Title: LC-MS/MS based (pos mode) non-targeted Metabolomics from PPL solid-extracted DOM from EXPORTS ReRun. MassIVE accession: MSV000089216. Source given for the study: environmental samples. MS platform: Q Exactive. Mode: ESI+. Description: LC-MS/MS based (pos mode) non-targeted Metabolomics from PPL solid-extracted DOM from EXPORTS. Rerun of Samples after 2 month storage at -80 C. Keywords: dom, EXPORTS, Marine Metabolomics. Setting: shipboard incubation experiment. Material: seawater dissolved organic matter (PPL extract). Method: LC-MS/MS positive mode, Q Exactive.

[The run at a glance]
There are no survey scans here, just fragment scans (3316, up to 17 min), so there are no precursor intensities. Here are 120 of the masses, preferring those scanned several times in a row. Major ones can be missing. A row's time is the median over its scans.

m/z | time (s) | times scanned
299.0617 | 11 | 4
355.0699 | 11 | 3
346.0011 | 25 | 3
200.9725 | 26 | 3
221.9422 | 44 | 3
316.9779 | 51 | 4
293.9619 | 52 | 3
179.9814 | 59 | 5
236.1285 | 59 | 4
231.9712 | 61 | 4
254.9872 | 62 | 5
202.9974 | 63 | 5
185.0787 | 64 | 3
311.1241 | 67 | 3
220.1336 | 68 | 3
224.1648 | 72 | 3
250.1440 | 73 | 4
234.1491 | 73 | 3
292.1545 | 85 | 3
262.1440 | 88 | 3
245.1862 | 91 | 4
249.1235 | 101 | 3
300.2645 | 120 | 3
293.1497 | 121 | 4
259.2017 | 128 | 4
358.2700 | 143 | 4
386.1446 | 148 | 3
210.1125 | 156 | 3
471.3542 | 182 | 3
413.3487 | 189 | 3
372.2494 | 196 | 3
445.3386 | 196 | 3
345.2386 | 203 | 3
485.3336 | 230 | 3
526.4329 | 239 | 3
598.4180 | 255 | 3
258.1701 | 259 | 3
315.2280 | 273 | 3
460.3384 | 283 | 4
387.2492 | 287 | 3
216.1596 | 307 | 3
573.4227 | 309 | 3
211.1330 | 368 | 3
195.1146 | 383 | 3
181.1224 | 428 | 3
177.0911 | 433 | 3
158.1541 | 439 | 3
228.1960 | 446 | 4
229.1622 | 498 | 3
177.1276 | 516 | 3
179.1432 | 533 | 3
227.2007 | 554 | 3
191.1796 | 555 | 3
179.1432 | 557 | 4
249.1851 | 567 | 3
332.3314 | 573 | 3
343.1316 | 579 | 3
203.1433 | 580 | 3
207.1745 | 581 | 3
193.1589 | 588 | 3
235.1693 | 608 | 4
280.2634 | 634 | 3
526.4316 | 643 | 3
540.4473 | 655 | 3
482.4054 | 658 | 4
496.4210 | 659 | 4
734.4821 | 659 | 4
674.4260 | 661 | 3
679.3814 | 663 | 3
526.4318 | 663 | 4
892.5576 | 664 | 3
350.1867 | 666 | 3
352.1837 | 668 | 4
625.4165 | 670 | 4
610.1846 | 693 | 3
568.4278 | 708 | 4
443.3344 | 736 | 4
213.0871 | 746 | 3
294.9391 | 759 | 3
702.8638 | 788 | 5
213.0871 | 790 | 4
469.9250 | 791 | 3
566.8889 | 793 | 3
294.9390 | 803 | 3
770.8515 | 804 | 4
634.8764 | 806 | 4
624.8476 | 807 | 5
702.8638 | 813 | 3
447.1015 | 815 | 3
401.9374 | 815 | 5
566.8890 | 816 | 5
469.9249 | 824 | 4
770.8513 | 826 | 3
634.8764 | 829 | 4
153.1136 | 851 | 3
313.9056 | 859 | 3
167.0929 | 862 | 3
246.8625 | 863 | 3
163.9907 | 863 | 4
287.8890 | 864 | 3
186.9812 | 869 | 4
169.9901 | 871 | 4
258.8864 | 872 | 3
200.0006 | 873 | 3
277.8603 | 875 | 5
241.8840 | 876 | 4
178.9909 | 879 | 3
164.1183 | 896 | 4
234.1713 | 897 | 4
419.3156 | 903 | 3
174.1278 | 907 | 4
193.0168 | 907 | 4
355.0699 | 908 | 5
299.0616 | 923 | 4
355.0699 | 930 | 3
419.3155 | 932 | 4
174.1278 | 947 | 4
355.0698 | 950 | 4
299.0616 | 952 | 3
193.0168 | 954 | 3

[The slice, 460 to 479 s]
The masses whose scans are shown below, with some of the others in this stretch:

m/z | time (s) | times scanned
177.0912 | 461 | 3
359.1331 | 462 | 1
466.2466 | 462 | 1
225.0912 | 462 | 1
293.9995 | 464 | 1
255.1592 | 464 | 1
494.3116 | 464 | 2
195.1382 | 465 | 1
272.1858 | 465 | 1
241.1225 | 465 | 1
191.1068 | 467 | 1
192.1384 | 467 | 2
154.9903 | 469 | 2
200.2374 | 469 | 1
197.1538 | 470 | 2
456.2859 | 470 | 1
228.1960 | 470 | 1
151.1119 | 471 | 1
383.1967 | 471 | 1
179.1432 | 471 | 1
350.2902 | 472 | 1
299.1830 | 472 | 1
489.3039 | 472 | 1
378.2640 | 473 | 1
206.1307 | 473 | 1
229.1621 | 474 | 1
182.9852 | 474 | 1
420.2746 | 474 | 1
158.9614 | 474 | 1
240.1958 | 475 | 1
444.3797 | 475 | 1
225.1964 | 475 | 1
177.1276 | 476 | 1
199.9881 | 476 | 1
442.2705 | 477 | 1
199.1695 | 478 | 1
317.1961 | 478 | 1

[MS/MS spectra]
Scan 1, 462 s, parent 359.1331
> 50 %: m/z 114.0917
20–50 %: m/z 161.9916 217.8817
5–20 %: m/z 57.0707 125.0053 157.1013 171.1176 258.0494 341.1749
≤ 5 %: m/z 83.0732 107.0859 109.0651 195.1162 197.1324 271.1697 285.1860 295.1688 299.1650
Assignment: Small ions: 171.1176 C13H15+, 157.1013 C12H13+, 114.0917 C6H12NO+.

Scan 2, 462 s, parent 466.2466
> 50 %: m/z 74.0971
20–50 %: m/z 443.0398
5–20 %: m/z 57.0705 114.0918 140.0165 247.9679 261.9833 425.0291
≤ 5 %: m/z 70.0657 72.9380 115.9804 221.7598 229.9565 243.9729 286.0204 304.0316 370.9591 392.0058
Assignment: Small ions: 114.0918 C6H12NO+, 74.0971 C4H12N+, 57.0705 C4H9+.

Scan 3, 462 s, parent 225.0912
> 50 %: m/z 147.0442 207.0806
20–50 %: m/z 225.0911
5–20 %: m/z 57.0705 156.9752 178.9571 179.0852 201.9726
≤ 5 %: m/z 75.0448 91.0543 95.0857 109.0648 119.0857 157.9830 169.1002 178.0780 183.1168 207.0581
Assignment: Likely formula C15H12O2 ([M+H]+, ion C15H13O2+).
Peak formulas, by exact mass: 91.0543 = C7H7+; 147.0442 = C9H7O2+ loss of C6H6; 179.0852 = C14H11+ loss of CH2O2; 207.0806 = C15H11O+ loss of H2O; 225.0911 = C15H13O2+ (precursor)

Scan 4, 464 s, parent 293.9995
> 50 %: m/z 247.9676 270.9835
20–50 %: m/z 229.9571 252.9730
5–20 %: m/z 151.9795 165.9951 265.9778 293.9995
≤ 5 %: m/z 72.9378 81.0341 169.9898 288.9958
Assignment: Reads as inorganic or metal-containing ion.

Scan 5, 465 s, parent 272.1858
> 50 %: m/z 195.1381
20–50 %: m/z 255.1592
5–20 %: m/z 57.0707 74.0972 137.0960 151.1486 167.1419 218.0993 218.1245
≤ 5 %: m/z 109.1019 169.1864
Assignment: Likely formula C14H22O4 ([M+NH4]+, ion C14H26NO4+).
Peak formulas, by exact mass: 57.0707 = C4H9+; 109.1019 = C8H13+; 137.0960 = C9H13O+; 151.1486 = C11H19+; 195.1381 = C12H19O2+ loss of C2H7NO2; 255.1592 = C14H23O4+ loss of NH3

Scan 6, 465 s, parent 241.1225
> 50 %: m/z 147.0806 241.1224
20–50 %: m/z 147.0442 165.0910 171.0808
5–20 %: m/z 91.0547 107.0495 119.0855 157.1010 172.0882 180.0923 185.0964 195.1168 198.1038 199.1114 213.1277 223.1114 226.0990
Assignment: Ion formula C16H17O2+; adduct and structure open.
Peak formulas, by exact mass: 91.0547 = C7H7+; 107.0495 = C7H7O+; 119.0855 = C9H11+; 147.0442 = C9H7O2+ loss of C7H10; 147.0806 = C10H11O+ loss of C6H6O; 157.1010 = C12H13+ loss of C4H4O2; 165.0910 = C10H13O2+ loss of C6H4; 171.0808 = C12H11O+ loss of C4H6O; 172.0882 = C12H12O+•; 185.0964 = C13H13O+ loss of C3H4O; 195.1168 = C15H15+ loss of CH2O2; 198.1038 = C14H14O+•; 213.1277 = C15H17O+ loss of CO; 226.0990 = C15H14O2+•; 241.1224 = C16H17O2+ (precursor)

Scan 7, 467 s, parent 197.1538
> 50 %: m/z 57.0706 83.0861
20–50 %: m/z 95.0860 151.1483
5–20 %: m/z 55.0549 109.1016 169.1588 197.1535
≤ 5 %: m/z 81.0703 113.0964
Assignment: Ion formula C12H21O2+; adduct and structure open.
Peak formulas, by exact mass: 55.0549 = C4H7+; 57.0706 = C4H9+; 83.0861 = C6H11+; 95.0860 = C7H11+; 109.1016 = C8H13+ loss of C4H8O2; 113.0964 = C7H13O+ loss of C5H8O; 151.1483 = C11H19+ loss of CH2O2; 169.1588 = C11H21O+ loss of CO; 197.1535 = C12H21O2+ (precursor)

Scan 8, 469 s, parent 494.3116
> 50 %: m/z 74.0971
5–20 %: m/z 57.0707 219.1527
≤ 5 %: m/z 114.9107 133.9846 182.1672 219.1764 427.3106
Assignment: Ion formula probably C27H44NO7+. This ion alone may not settle the call.
Peak formulas, by exact mass: 57.0707 = C4H9+; 74.0971 = C4H12N+

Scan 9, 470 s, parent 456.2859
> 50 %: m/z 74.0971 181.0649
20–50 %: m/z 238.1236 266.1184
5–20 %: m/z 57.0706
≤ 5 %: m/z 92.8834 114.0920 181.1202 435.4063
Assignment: Tentative formulas, best first: C26H38N3O4+, score 0.81. Top candidate: [M+H]+ of C26H37N3O4. Assuming C26H38N3O4+: fragment formulas: 266.1184 C17H16NO2+, 238.1236 C16H16NO+, 181.0649 C13H9O+, 74.0971 C4H12N+, 57.0706 C4H9+.

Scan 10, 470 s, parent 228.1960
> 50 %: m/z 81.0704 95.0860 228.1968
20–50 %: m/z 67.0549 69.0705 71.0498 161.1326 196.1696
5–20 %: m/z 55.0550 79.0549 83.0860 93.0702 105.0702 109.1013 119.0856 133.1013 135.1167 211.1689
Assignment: Likely formula C13H25NO2 ([M+H]+, ion C13H26NO2+).
Peak formulas, by exact mass: 55.0550 = C4H7+; 67.0549 = C5H7+; 69.0705 = C5H9+; 71.0498 = C4H7O+; 79.0549 = C6H7+; 81.0704 = C6H9+; 83.0860 = C6H11+; 93.0702 = C7H9+; 95.0860 = C7H11+; 105.0702 = C8H9+; 109.1013 = C8H13+; 119.0856 = C9H11+; 133.1013 = C10H13+; 135.1167 = C10H15+; 161.1326 = C12H17+; 196.1696 = C12H22NO+ loss of CH4O; 228.1968 = C13H26NO2+ (precursor)

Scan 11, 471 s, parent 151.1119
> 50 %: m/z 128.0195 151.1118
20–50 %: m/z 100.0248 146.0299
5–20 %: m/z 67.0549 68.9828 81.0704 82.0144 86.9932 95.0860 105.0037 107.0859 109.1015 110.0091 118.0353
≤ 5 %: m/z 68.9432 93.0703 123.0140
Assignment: Ion formula C10H15O+; adduct and structure open. Much of the strong signal is not assigned to this ion.

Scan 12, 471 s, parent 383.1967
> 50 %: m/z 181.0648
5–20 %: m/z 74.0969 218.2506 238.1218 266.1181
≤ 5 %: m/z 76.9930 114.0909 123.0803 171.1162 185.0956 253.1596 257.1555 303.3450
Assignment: Likely formula C22H26N2O4 ([M+H]+, ion C22H27N2O4+).
Peak formulas, by exact mass: 74.0969 = C4H12N+; 181.0648 = C13H9O+; 266.1181 = C17H16NO2+

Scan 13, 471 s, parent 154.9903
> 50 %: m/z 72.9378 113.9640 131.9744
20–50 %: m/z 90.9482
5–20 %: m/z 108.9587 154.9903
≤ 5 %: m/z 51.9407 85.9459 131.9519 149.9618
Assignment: Reads as inorganic or metal-containing ion.

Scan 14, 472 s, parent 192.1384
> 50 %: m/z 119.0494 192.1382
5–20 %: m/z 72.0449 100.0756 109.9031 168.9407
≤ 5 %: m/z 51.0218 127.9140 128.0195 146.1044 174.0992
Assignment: Ion formula C12H18NO+; adduct and structure open. Class: Benzene and substituted derivatives.
Peak formulas, by exact mass: 72.0449 = C3H6NO+; 100.0756 = C5H10NO+ loss of C7H8; 119.0494 = C8H7O+ loss of C4H11N; 192.1382 = C12H18NO+ (precursor)

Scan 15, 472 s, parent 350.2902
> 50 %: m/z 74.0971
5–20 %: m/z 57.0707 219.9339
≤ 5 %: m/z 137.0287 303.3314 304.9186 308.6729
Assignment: Ion formula probably C18H40NO5+.
Peak formulas, by exact mass: 57.0707 = C4H9+; 74.0971 = C4H12N+

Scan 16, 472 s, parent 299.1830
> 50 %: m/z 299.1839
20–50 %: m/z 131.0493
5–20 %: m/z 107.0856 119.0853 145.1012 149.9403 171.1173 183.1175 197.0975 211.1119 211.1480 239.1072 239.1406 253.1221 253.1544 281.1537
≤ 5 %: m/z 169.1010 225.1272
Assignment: Small ions: 171.1173 C13H15+, 145.1012 C11H13+, 107.0856 C8H11+.

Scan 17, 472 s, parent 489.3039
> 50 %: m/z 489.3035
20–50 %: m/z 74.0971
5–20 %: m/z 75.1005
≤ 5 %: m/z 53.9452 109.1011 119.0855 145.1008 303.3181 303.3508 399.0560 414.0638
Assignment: Small ions: 119.0855 C9H11+, 109.1011 C8H13+, 74.0971 C4H12N+.

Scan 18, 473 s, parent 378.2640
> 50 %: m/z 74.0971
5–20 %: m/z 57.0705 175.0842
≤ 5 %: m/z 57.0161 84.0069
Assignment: Ion formula C22H36NO4+; adduct and structure open.
Chance of each structure for C22H35NO4 [M+H]+: 13% p-nitrophenyl palmitate, CCCCCCCCCCCCCCCC(=O)Oc1ccc([N+](=O)[O-])cc1; 5% pentadecyl 4-nitrobenzoate, CCCCCCCCCCCCCCCOC(=O)c1ccc([N+](=O)[O-])cc1; 82% something else
Peak formulas, by exact mass: 57.0705 = C4H9+; 74.0971 = C4H12N+

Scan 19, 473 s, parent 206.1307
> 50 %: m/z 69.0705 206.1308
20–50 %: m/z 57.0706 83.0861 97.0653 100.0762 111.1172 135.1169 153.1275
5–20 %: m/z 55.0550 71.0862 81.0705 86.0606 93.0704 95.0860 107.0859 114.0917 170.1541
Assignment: Losses from the precursor: HCl to 170.1541. Small ions: 170.1541 C10H20NO+, 153.1275 C10H17O+, 135.1169 C10H15+, 114.0917 C6H12NO+, 111.1172 C8H15+, 107.0859 C8H11+, 100.0762 C5H10NO+, 97.0653 C6H9O+, 95.0860 C7H11+, 93.0704 C7H9+, 86.0606 C4H8NO+, 83.0861 C6H11+, 81.0705 C6H9+, 71.0862 C5H11+, 69.0705 C5H9+.

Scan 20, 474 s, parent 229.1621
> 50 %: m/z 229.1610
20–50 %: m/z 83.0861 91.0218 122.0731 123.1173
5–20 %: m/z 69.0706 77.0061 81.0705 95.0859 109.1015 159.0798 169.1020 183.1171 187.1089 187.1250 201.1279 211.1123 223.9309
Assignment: Tentative formulas, best first: C13H25OS+, score 0.66. Top candidate: [M+H]+ of C13H24OS. Assuming C13H25OS+: assigned ions: 123.1173 C9H15+, 109.1015 C8H13+, 95.0859 C7H11+, 91.0218 C3H7OS+, 83.0861 C6H11+, 81.0705 C6H9+, 77.0061 C2H5OS+, 69.0706 C5H9+.

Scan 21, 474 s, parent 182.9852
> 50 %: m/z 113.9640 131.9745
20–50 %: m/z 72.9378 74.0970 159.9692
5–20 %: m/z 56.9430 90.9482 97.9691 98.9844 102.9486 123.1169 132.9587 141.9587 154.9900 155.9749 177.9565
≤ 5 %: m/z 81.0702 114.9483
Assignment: Reads as inorganic or metal-containing ion.

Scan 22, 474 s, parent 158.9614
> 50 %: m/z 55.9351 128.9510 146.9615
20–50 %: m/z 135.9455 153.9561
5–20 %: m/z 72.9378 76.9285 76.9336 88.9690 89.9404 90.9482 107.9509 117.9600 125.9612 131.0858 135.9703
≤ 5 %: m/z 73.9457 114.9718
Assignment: Reads as salt cluster ion.

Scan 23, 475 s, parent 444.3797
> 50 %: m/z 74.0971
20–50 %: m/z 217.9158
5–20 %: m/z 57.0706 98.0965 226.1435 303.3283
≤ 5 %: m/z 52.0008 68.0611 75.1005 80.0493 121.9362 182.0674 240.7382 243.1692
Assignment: Small ions: 98.0965 C6H12N+, 74.0971 C4H12N+. Tentative formulas, best first: C24H50N3O4+, score 0.22.

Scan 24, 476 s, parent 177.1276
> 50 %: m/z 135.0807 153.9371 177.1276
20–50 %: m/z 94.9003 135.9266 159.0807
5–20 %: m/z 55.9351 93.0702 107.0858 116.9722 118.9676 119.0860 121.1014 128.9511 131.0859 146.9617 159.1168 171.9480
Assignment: Likely formula C12H16O ([M+H]+, ion C12H17O+). Much of the strong signal is not assigned to this ion.

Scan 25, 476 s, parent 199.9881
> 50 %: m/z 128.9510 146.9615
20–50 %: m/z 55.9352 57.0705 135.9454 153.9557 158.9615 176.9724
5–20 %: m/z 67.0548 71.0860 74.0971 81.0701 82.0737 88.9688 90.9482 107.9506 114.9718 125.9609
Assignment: Reads as inorganic or metal-containing ion.

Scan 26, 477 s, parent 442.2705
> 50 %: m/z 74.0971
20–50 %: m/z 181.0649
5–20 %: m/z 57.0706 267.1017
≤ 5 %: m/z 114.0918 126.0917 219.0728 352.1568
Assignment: Tentative formulas, best first: C25H36N3O4+, score 0.88. Top candidate: [M+H]+ of C25H35N3O4. Assuming C25H36N3O4+: peaks explained: 267.1017 C17H15O3+, 181.0649 C13H9O+, 74.0971 C4H12N+, 57.0706 C4H9+.

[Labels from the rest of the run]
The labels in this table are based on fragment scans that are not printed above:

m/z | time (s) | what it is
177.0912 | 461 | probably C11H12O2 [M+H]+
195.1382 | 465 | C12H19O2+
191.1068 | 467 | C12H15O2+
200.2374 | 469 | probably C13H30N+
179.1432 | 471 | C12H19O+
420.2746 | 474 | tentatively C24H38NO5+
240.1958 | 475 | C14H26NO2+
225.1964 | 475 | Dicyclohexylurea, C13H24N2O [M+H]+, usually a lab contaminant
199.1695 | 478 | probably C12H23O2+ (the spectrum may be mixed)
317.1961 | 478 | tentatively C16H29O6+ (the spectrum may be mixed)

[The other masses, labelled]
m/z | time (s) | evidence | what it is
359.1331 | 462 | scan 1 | not assigned
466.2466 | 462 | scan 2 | not assigned
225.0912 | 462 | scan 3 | probably C15H12O2 [M+H]+
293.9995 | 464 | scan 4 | probably an inorganic or metal-containing ion
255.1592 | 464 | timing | probably [M+H]+ of the molecule that gives 272.1858 (C14H22O4)
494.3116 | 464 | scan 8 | tentatively C27H44NO7+
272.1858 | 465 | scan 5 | probably C14H22O4 [M+NH4]+
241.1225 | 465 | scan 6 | C16H17O2+
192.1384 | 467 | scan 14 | C12H18NO+
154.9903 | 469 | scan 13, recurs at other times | probably an inorganic or metal-containing ion (perhaps background, or a peak's tail)
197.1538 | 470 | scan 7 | C12H21O2+
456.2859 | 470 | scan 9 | not assigned
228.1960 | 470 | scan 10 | probably C13H25NO2 [M+H]+
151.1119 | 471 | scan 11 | probably C10H15O+ (the spectrum may be mixed)
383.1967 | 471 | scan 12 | probably C22H26N2O4 [M+H]+
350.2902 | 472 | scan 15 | tentatively C18H40NO5+
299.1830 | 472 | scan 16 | not assigned
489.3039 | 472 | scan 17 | not assigned
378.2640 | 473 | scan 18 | C22H36NO4+
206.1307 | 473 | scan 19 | not assigned
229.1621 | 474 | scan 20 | not assigned
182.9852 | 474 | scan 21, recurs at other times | probably an inorganic or metal-containing ion (perhaps background, or a peak's tail)
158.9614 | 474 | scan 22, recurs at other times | probably a salt cluster ion (perhaps background, or a peak's tail)
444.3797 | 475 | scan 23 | not assigned
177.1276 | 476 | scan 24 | probably C12H16O [M+H]+ (the spectrum may be mixed)
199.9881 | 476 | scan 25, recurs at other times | probably an inorganic or metal-containing ion (perhaps background, or a peak's tail)
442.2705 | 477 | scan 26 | not assigned

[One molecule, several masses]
- At 465 s, 2 masses probably come from one molecule, C14H22O4: 272.1858 [M+NH4]+ and 255.1592 [M+H]+.